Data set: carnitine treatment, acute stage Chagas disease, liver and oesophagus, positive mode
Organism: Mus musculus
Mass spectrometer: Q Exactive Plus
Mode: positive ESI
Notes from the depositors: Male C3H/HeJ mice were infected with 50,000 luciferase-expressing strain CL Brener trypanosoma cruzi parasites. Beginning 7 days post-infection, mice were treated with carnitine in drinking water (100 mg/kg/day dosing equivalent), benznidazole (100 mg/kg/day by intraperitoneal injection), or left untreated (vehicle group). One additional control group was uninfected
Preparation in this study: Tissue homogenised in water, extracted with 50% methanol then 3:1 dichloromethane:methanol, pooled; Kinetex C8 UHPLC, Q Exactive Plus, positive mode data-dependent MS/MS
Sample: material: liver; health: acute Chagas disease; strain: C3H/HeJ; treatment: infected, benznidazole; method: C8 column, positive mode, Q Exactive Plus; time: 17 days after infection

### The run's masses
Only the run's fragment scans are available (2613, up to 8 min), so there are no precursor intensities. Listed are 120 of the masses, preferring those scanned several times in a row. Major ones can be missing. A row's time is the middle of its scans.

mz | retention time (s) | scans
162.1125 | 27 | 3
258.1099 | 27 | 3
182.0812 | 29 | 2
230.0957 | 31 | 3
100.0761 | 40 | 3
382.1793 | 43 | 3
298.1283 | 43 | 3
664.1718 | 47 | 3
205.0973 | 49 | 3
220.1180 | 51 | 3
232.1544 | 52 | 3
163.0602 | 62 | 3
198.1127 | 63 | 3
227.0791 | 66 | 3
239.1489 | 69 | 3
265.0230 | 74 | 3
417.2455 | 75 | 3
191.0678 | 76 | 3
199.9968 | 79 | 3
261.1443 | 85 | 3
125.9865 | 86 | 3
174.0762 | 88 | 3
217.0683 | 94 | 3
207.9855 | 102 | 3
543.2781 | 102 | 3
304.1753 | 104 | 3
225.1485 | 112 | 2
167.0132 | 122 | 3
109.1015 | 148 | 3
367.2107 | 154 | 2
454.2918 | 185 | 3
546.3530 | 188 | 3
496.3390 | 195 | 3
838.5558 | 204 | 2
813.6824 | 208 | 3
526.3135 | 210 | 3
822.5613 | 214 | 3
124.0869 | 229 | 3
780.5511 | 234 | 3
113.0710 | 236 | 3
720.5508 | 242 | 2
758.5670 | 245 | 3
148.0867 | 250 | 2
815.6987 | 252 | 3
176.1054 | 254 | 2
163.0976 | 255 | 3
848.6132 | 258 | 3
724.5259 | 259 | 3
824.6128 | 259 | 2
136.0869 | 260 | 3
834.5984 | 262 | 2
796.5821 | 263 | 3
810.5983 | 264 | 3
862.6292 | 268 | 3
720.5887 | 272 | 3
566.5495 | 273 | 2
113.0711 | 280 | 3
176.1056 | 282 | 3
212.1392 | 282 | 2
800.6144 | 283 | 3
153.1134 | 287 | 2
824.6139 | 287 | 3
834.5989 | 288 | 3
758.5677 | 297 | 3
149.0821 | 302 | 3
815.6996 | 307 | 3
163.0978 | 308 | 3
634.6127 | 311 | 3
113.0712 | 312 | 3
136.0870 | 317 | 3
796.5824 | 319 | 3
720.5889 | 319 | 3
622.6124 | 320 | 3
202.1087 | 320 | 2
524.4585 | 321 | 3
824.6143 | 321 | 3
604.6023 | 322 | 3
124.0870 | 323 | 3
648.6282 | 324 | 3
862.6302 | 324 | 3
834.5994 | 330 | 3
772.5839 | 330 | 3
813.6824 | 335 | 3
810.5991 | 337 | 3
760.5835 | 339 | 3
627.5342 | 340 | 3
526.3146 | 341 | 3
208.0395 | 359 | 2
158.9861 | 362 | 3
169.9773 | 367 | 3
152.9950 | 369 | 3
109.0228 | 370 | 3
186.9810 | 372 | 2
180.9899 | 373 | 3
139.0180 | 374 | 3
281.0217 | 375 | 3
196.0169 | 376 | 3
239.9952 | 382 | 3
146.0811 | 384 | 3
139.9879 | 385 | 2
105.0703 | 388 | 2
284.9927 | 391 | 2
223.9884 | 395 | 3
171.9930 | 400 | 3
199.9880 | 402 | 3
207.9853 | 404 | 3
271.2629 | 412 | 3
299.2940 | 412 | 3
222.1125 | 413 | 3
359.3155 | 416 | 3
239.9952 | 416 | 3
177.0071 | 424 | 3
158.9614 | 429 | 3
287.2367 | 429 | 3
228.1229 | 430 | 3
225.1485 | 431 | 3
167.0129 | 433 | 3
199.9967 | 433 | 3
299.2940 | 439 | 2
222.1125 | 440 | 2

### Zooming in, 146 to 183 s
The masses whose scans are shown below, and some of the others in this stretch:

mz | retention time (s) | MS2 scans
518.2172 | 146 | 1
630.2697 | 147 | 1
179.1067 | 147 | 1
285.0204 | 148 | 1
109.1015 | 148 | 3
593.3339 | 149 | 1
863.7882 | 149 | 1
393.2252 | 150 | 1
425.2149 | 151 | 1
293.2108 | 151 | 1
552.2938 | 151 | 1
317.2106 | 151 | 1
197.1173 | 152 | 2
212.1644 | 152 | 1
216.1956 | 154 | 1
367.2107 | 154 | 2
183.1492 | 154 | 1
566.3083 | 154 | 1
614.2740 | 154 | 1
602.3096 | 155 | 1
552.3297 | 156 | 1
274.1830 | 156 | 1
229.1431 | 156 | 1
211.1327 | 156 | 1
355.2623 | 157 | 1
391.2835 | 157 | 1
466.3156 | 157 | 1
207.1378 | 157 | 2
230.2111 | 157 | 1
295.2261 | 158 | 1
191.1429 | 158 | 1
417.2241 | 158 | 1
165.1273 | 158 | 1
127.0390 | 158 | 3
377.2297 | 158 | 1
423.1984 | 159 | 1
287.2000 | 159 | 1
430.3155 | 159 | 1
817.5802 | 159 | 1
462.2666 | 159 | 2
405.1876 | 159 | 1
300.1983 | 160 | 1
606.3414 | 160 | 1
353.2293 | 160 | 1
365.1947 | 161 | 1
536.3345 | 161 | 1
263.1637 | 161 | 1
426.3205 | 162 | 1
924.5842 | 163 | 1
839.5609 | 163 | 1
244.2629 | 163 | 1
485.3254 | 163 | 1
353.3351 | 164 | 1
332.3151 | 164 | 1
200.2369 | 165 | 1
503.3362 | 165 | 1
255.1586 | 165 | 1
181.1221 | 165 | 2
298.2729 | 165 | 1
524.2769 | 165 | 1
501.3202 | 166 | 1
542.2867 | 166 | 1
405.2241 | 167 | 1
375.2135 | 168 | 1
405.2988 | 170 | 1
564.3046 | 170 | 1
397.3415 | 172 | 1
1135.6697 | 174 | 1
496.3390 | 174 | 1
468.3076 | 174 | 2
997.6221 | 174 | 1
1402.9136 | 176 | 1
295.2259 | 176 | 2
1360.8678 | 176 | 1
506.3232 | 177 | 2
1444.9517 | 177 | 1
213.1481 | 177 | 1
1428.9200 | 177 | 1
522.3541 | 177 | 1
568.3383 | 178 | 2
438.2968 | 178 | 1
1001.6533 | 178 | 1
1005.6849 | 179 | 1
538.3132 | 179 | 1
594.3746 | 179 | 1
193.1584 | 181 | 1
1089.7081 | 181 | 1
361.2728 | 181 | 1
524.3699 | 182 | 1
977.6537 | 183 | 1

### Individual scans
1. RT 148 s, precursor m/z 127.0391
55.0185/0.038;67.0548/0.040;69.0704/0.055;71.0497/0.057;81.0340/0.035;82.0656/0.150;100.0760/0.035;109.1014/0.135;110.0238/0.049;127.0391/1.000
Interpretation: Tentative composition C6H7O3+.

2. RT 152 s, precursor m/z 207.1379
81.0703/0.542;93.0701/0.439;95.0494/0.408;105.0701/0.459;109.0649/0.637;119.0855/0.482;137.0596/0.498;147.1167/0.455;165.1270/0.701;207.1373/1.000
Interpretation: Mass differences fit C2H2O to 165.1270, C2H4O2 to 147.1167. Low-mass fragments fit 147.1167 C11H15+, 119.0855 C9H11+, 105.0701 C8H9+, 95.0494 C6H7O+, 93.0701 C7H9+, 81.0703 C6H9+. No formula scored well. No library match.

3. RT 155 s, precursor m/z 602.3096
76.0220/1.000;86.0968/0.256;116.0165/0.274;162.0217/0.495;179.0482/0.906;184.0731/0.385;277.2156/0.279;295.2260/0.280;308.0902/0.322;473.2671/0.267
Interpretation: Mass differences fit C5H7NO3 to 473.2671. Low-mass fragments fit 86.0968 C5H12N+. No formula scored well. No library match.

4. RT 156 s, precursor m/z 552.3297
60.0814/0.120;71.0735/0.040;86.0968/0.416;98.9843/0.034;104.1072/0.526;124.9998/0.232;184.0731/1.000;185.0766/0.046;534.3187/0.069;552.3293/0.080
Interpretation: A weak lead: LPC 18:2;O2, C26H50NO9P, [M+H]+. Estimated probability 0.90.
Fragment ions:
60.0814 C3H10N+
86.0968 C5H12N+
104.1072 C5H14NO+
124.9998 C2H6O4P+
184.0731 C5H15NO4P+
534.3187 C26H49NO8P+ (H2O lost)
552.3293 C26H51NO9P+ (precursor)

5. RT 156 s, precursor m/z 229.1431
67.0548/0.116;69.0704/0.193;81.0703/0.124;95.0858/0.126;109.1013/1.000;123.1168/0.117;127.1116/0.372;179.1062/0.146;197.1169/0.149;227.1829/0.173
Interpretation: C12H21O4+; most likely C12H20O4 as [M+H]+. No structure assigned. Estimated probability 0.95. Likely class: Keto acids and derivatives.
Fragment ions:
67.0548 C5H7+ (C7H14O4 lost)
69.0704 C5H9+ (C7H12O4 lost)
81.0703 C6H9+ (C6H12O4 lost)
95.0858 C7H11+ (C5H10O4 lost)
109.1013 C8H13+ (C4H8O4 lost)
123.1168 C9H15+ (C3H6O4 lost)
127.1116 C8H15O+ (C4H6O3 lost)
179.1062 C11H15O2+
197.1169 C11H17O3+ (CH4O lost)

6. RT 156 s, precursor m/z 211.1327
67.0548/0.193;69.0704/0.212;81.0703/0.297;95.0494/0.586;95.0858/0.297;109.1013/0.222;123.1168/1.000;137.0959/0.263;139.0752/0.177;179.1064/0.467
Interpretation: Comes out with scan 5, and the two masses fit one molecule, C12H20O4, as [M+H]+ there and [M+H-H2O]+ here. So this ion is probably C12H19O3+.
Fragment ions:
67.0548 C5H7+ (C7H12O3 lost)
69.0704 C5H9+ (C7H10O3 lost)
81.0703 C6H9+ (C6H10O3 lost)
95.0494 C6H7O+ (C6H12O2 lost)
95.0858 C7H11+ (C5H8O3 lost)
109.1013 C8H13+ (C4H6O3 lost)
123.1168 C9H15+ (C3H4O3 lost)
137.0959 C9H13O+ (C3H6O2 lost)
139.0752 C8H11O2+ (C4H8O lost)
179.1064 C11H15O2+ (CH4O lost)

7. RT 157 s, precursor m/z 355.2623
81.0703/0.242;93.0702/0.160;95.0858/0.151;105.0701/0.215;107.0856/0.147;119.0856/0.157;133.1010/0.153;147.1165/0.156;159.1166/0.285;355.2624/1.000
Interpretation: The ion is C24H35O2+. Estimated probability 1.00.
Fragment ions:
81.0703 C6H9+
93.0702 C7H9+
95.0858 C7H11+
105.0701 C8H9+
107.0856 C8H11+
119.0856 C9H11+
133.1010 C10H13+
147.1165 C11H15+
159.1166 C12H15+ (C12H20O2 lost)
355.2624 C24H35O2+ (precursor)

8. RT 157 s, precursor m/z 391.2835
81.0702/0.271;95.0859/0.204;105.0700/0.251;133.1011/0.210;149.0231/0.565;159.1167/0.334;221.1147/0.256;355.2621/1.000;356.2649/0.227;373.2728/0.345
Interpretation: The ion is C24H39O4+. Estimated probability 1.00. Likely class: Steroids and steroid derivatives.
Fragment ions:
81.0702 C6H9+
95.0859 C7H11+
105.0700 C8H9+
133.1011 C10H13+
149.0231 C8H5O3+
159.1167 C12H15+
355.2621 C24H35O2+ (2 H2O lost)
373.2728 C24H37O3+ (H2O lost)

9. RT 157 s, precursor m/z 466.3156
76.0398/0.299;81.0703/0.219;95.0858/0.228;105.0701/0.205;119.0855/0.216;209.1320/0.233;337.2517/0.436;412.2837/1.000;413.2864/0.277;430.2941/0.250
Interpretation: Level 2: glycocholic acid | C26H43NO6 | [M+H]+ | CC(CCC(=O)NCC(=O)O)C1CCC2C3C(O)CC4CC(O)CCC4(C)C3CC(O)C12C Isomers are not excluded.
Fragment ions:
76.0398 C2H6NO2+
81.0703 C6H9+
95.0858 C7H11+
105.0701 C8H9+
119.0855 C9H11+
209.1320 C16H17+
337.2517 C24H33O+
412.2837 C26H38NO3+ (3 H2O lost)
430.2941 C26H40NO4+ (2 H2O lost)

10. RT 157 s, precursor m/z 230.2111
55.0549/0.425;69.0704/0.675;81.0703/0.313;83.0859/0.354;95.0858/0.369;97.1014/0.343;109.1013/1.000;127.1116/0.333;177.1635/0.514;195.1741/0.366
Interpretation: The ion is C13H28NO2+. Estimated probability 1.00.
Fragment ions:
55.0549 C4H7+ (C9H21NO2 lost)
69.0704 C5H9+ (C8H19NO2 lost)
81.0703 C6H9+
83.0859 C6H11+ (C7H17NO2 lost)
95.0858 C7H11+
97.1014 C7H13+ (C6H15NO2 lost)
109.1013 C8H13+
127.1116 C8H15O+ (C5H13NO lost)
177.1635 C13H21+ (2 H2O + NH3 lost)
195.1741 C13H23O+ (H2O + NH3 lost)

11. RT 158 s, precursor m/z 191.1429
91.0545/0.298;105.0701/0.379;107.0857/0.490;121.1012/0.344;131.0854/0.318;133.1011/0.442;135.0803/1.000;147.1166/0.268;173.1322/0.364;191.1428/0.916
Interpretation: The ion is C13H19O+. Estimated probability 1.00.
Fragment ions:
91.0545 C7H7+ (C6H12O lost)
105.0701 C8H9+ (C5H10O lost)
107.0857 C8H11+ (C5H8O lost)
121.1012 C9H13+ (C4H6O lost)
131.0854 C10H11+ (C3H8O lost)
133.1011 C10H13+ (C3H6O lost)
135.0803 C9H11O+ (C4H8 lost)
147.1166 C11H15+ (C2H4O lost)
173.1322 C13H17+ (H2O lost)
191.1428 C13H19O+ (precursor)

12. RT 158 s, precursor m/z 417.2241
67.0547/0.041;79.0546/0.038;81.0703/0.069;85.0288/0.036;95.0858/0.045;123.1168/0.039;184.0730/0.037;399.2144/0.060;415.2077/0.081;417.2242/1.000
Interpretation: Mass differences fit H2O to 399.2144. Low-mass fragments fit 123.1168 C9H15+, 95.0858 C7H11+, 85.0288 C4H5O2+, 81.0703 C6H9+, 79.0546 C6H7+, 67.0547 C5H7+. Candidate ion formulas, none certain: C19H33N2O8+, score 0.11. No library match.

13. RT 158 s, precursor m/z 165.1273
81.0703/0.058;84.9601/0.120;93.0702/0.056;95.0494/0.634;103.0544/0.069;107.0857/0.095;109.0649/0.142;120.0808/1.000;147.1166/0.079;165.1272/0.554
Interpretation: Mass differences fit C4H8 to 109.0649. Low-mass fragments fit 147.1166 C11H15+, 120.0808 C8H10N+, 107.0857 C8H11+, 95.0494 C6H7O+, 93.0702 C7H9+, 81.0703 C6H9+. Often a marker: 120.0808 (phenylalanine immonium); isomers are possible. No formula scored well. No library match.

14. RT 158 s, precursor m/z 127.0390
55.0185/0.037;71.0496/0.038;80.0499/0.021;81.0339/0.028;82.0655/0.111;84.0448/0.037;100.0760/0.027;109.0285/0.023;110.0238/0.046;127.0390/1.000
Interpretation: Tentative composition C6H7O3+.

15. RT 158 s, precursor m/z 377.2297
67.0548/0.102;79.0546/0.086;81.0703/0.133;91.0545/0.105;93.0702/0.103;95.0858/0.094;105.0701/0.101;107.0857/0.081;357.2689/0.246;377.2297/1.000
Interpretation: C20H34NaO5+; most likely C20H34O5 as [M+Na]+. No structure assigned. Estimated probability 0.91.
Fragment ions:
67.0548 C5H7+
79.0546 C6H7+
81.0703 C6H9+
91.0545 C7H7+
93.0702 C7H9+
95.0858 C7H11+
105.0701 C8H9+
107.0857 C8H11+
377.2297 C20H34NaO5+ (precursor)

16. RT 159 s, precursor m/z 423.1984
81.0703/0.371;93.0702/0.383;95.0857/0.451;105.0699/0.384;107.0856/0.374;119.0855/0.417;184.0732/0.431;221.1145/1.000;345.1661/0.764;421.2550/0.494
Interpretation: Low-mass fragments fit 119.0855 C9H11+, 107.0856 C8H11+, 105.0699 C8H9+, 95.0857 C7H11+, 93.0702 C7H9+, 81.0703 C6H9+. No formula scored well. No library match.

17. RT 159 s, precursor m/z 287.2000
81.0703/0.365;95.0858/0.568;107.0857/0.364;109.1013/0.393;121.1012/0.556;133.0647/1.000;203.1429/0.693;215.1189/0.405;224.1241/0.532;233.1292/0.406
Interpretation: The ion is C19H27O2+. Estimated probability 0.99.
Fragment ions:
81.0703 C6H9+
95.0858 C7H11+ (C12H16O2 lost)
107.0857 C8H11+ (C11H16O2 lost)
109.1013 C8H13+ (C11H14O2 lost)
121.1012 C9H13+ (C10H14O2 lost)
133.0647 C9H9O+ (C10H18O lost)
203.1429 C14H19O+ (C5H8O lost)

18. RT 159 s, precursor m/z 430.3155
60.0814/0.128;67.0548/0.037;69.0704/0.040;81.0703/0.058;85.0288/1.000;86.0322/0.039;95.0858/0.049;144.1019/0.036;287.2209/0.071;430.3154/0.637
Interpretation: CAR 16:1;O2, C23H43NO6, [M+H]+; acylcarnitine by its class-specific fragments. Only the carbons, unsaturation and extra oxygens of the chain are known.
Fragment ions:
60.0814 C3H10N+
81.0703 C6H9+
85.0288 C4H5O2+
95.0858 C7H11+
287.2209 C16H31O4+ (C7H13NO2 lost)
430.3154 C23H44NO6+ (precursor)

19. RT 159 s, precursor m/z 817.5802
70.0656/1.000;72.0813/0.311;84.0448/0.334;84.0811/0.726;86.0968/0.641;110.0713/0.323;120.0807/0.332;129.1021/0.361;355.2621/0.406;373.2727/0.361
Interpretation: Low-mass fragments fit 120.0807 C8H10N+, 110.0713 C5H8N3+, 86.0968 C5H12N+, 84.0811 C5H10N+, 84.0448 C4H6NO+, 72.0813 C4H10N+, 70.0656 C4H8N+. Often a marker: 120.0807 (phenylalanine immonium), 110.0713 (histidine immonium), 84.0811 (lysine or pipecolate immonium); isomers are possible. No formula scored well. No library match.

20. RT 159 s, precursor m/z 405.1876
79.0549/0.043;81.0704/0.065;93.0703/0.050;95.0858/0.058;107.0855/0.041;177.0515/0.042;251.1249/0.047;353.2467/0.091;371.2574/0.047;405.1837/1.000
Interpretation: Low-mass fragments fit 107.0855 C8H11+, 95.0858 C7H11+, 93.0703 C7H9+, 81.0704 C6H9+, 79.0549 C6H7+. No formula scored well. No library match.

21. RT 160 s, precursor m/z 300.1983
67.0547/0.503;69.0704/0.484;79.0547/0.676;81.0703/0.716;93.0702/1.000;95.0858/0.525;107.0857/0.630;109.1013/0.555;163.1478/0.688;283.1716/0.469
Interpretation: The ion is C16H30NO2S+. Estimated probability 0.95.
Fragment ions:
67.0547 C5H7+
69.0704 C5H9+
79.0547 C6H7+
81.0703 C6H9+
93.0702 C7H9+
95.0858 C7H11+
107.0857 C8H11+ (C8H19NO2S lost)
109.1013 C8H13+ (C8H17NO2S lost)
163.1478 C12H19+ (C4H11NO2S lost)

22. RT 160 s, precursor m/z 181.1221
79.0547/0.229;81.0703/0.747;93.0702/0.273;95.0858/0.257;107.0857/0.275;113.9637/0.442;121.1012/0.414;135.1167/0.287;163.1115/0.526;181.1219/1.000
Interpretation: C11H17O2+; most likely C11H16O2 as [M+H]+. No structure assigned. Estimated probability 0.84.
Fragment ions:
79.0547 C6H7+ (C5H10O2 lost)
81.0703 C6H9+ (C5H8O2 lost)
93.0702 C7H9+ (C4H8O2 lost)
95.0858 C7H11+ (C4H6O2 lost)
107.0857 C8H11+ (C3H6O2 lost)
121.1012 C9H13+ (C2H4O2 lost)
135.1167 C10H15+ (CH2O2 lost)
163.1115 C11H15O+ (H2O lost)
181.1219 C11H17O2+ (precursor)
Chance of each structure for C11H16O2 [M+H]+:
Dihydroactinidiolide, CC1(C)CCCC2(C)OC(=O)C=C12 (0.17)
undeca-3,4-diene-2,10-dione, CC(=O)C=C=CCCCCC(C)=O (0.06)
undeca-2,9-dienedial, O=CC=CCCCCCC=CC=O (0.04)
not listed (0.73)

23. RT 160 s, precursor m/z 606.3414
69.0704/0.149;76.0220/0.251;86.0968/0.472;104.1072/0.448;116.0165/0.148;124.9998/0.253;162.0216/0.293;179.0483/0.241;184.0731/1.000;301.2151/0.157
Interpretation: Low-mass fragments fit 104.1072 C5H14NO+, 86.0968 C5H12N+, 69.0704 C5H9+. Often a marker: 104.1072 (choline); isomers are possible. No formula scored well. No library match.

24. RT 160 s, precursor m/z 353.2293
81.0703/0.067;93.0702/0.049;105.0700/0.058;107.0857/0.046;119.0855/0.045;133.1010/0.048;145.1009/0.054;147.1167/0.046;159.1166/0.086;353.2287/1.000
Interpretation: Tentative composition C18H34NaO5+. Estimated probability 0.76.
Fragment ions:
81.0703 C6H9+
93.0702 C7H9+
105.0700 C8H9+
107.0857 C8H11+
119.0855 C9H11+
133.1010 C10H13+
145.1009 C11H13+
147.1167 C11H15+
159.1166 C12H15+
353.2287 C18H34NaO5+ (precursor)

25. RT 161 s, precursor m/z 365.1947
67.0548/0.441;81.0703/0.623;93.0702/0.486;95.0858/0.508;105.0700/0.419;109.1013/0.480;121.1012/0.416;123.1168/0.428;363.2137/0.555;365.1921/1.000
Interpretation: Low-mass fragments fit 123.1168 C9H15+, 121.1012 C9H13+, 109.1013 C8H13+, 105.0700 C8H9+, 95.0858 C7H11+, 93.0702 C7H9+, 81.0703 C6H9+, 67.0548 C5H7+. No formula scored well. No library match.

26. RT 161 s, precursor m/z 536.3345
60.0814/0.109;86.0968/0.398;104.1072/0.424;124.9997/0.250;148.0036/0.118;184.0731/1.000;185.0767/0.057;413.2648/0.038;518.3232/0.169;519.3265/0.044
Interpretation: C26H51NO8P+; most likely C26H50NO8P as [M+H]+. No structure assigned. Estimated probability 0.97. Likely class: Glycerophospholipids.
Fragment ions:
60.0814 C3H10N+
86.0968 C5H12N+
104.1072 C5H14NO+
124.9997 C2H6O4P+
184.0731 C5H15NO4P+
518.3232 C26H49NO7P+ (H2O lost)

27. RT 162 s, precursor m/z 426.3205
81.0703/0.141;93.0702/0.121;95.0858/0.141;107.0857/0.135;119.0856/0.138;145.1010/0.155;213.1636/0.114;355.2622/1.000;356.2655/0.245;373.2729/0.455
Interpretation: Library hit: cholic acid; C24H40O5; [M+NH4]+; CC(CCC(=O)O)C1CCC2C3C(O)CC4CC(O)CCC4(C)C3CC(O)C12C. (Lipids and lipid-like molecules / Steroids and steroid derivatives).
Fragment ions:
81.0703 C6H9+
93.0702 C7H9+
95.0858 C7H11+
107.0857 C8H11+
119.0856 C9H11+
145.1010 C11H13+
213.1636 C16H21+
355.2622 C24H35O2+
373.2729 C24H37O3+ (2 H2O + NH3 lost)

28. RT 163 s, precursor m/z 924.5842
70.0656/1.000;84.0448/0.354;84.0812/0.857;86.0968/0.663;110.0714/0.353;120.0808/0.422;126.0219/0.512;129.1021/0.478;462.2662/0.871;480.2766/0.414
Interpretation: Low-mass fragments fit 120.0808 C8H10N+, 110.0714 C5H8N3+, 86.0968 C5H12N+, 84.0812 C5H10N+, 84.0448 C4H6NO+, 70.0656 C4H8N+. Often a marker: 120.0808 (phenylalanine immonium), 110.0714 (histidine immonium), 86.0968 (leucine or isoleucine immonium); isomers are possible. No formula scored well. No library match.

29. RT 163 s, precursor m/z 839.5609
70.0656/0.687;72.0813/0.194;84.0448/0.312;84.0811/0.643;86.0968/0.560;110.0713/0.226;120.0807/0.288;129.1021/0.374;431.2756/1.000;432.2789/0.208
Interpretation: Appears at about the same time as scan 27, and the two masses fit one molecule, C24H40O5, as [M+NH4]+ there and [2M+Na]+ here. Without that clue: Low-mass fragments fit 120.0807 C8H10N+, 110.0713 C5H8N3+, 86.0968 C5H12N+, 84.0811 C5H10N+, 84.0448 C4H6NO+, 72.0813 C4H10N+, 70.0656 C4H8N+. Often a marker: 120.0807 (phenylalanine immonium), 110.0713 (histidine immonium), 84.0811 (lysine or pipecolate immonium); isomers are possible. No formula scored well. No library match.

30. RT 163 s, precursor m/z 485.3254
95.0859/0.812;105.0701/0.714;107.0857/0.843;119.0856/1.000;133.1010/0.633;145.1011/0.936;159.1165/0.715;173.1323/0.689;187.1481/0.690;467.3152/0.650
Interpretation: Mass differences fit H2O to 467.3152. Low-mass fragments fit 173.1323 C13H17+, 159.1165 C12H15+, 145.1011 C11H13+, 133.1010 C10H13+, 119.0856 C9H11+, 107.0857 C8H11+, 105.0701 C8H9+, 95.0859 C7H11+. No formula scored well. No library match.

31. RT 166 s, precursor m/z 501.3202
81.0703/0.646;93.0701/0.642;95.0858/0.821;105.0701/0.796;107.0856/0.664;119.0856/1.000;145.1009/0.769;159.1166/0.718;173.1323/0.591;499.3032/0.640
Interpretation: Low-mass fragments fit 173.1323 C13H17+, 159.1166 C12H15+, 145.1009 C11H13+, 119.0856 C9H11+, 107.0856 C8H11+, 105.0701 C8H9+, 95.0858 C7H11+, 93.0701 C7H9+, 81.0703 C6H9+. No formula scored well. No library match.

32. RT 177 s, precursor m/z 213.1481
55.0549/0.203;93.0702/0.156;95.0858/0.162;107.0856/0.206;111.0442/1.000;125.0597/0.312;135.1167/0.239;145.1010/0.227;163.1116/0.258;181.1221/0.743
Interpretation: The ion is C12H21O3+. Estimated probability 1.00.
Fragment ions:
55.0549 C4H7+ (C8H14O3 lost)
93.0702 C7H9+ (C5H12O3 lost)
95.0858 C7H11+ (C5H10O3 lost)
107.0856 C8H11+ (C4H10O3 lost)
111.0442 C6H7O2+ (C6H14O lost)
125.0597 C7H9O2+ (C5H12O lost)
135.1167 C10H15+ (C2H6O3 lost)
145.1010 C11H13+
163.1116 C11H15O+
181.1221 C11H17O2+ (CH4O lost)

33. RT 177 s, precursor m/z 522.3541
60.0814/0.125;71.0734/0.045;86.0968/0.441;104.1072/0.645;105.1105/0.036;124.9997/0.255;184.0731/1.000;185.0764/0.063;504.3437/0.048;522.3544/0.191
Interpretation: lysophosphatidylcholine; LPC 18:1; C26H52NO7P; [M+H]+.
Fragment ions:
60.0814 C3H10N+
86.0968 C5H12N+
104.1072 C5H14NO+
124.9997 C2H6O4P+
184.0731 C5H15NO4P+
504.3437 C26H51NO6P+ (H2O lost)
522.3544 C26H53NO7P+ (precursor)

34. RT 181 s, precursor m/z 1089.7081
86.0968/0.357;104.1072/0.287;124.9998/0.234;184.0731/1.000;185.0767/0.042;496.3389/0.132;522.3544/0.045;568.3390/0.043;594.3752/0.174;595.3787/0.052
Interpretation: Low-mass fragments fit 104.1072 C5H14NO+, 86.0968 C5H12N+. Often a marker: 104.1072 (choline); isomers are possible. No formula scored well. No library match.

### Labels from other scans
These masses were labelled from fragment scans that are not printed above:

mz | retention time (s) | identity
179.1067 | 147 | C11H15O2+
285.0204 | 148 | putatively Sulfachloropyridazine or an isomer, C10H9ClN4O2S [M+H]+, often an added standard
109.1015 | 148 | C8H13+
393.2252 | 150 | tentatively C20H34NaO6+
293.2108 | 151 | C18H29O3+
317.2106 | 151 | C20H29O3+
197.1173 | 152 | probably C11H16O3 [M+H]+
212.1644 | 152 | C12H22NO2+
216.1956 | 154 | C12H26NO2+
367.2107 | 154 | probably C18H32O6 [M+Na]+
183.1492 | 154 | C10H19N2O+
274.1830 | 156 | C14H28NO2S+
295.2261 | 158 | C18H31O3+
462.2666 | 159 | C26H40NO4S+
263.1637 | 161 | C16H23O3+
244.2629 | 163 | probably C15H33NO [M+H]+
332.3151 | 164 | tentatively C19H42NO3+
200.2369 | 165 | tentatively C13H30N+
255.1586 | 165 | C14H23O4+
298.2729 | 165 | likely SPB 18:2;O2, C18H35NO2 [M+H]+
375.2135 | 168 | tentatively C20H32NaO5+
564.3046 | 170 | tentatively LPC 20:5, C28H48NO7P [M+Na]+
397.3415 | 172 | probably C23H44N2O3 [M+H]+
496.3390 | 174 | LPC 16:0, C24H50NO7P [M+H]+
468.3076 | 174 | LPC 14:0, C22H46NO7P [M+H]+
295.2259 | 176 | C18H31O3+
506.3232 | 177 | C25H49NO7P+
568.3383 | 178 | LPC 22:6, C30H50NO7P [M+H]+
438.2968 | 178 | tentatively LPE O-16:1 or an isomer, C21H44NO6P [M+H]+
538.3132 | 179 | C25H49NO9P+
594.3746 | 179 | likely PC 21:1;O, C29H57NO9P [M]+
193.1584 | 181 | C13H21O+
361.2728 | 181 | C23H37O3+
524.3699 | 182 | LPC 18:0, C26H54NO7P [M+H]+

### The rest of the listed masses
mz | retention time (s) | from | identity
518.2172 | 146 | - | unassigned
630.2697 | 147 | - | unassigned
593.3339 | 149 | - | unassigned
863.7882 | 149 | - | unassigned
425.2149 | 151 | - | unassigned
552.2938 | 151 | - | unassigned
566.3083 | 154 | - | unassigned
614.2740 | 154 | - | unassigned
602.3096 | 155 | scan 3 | unassigned
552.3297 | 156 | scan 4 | tentatively LPC 18:2;O2, C26H50NO9P [M+H]+
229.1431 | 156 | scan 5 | probably C12H20O4 [M+H]+
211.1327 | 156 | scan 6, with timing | probably [M+H-H2O]+ of the molecule that gives 229.1431 (C12H20O4)
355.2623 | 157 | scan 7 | C24H35O2+
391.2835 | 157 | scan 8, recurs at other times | C24H39O4+ (perhaps background, or a peak's tail)
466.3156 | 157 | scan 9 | putatively glycocholic acid, C26H43NO6 [M+H]+
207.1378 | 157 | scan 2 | unassigned
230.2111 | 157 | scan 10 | C13H28NO2+
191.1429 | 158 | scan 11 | C13H19O+
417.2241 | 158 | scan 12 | unassigned
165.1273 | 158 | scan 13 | unassigned
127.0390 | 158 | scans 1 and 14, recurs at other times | tentatively C6H7O3+ (perhaps background, or a peak's tail)
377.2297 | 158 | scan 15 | probably C20H34O5 [M+Na]+
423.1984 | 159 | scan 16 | unassigned
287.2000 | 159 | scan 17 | C19H27O2+
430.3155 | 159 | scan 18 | CAR 16:1;O2, C23H43NO6 [M+H]+
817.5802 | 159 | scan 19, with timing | probably [2M+H]+ of the molecule that gives 426.3205 (putatively cholic acid)
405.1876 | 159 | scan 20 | unassigned
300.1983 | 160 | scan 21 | C16H30NO2S+
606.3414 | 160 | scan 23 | unassigned
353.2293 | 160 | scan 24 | tentatively C18H34NaO5+
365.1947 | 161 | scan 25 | unassigned
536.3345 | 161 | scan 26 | probably C26H50NO8P [M+H]+
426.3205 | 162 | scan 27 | putatively cholic acid, C24H40O5 [M+NH4]+
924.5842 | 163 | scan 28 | unassigned
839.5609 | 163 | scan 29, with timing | probably [2M+Na]+ of the molecule that gives 426.3205 (putatively cholic acid)
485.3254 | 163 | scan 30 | unassigned
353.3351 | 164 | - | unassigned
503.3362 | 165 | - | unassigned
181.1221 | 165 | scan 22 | probably C11H16O2 [M+H]+
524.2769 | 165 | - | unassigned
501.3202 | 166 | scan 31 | unassigned
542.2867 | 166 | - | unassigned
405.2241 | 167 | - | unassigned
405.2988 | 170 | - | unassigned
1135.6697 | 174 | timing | probably [2M+H]+ of the molecule that gives 568.3383 (LPC 22:6)
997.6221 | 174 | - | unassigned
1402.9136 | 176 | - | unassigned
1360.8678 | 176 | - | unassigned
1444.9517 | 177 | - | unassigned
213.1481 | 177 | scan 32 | C12H21O3+
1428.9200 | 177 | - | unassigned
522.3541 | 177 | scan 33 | LPC 18:1, C26H52NO7P [M+H]+
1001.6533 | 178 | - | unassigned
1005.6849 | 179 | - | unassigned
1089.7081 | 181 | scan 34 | unassigned
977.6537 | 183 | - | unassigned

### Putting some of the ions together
- At 156 s, 2 masses probably come from one molecule, C12H20O4: 229.1431 [M+H]+ and 211.1327 [M+H-H2O]+.
- At 162 s, 3 masses probably come from one molecule, putatively cholic acid (C24H40O5): 426.3205 [M+NH4]+, 817.5802 [2M+H]+ and 839.5609 [2M+Na]+.
- At 178 s, 2 masses probably come from one molecule, LPC 22:6 (C30H50NO7P): 568.3383 [M+H]+ and 1135.6697 [2M+H]+.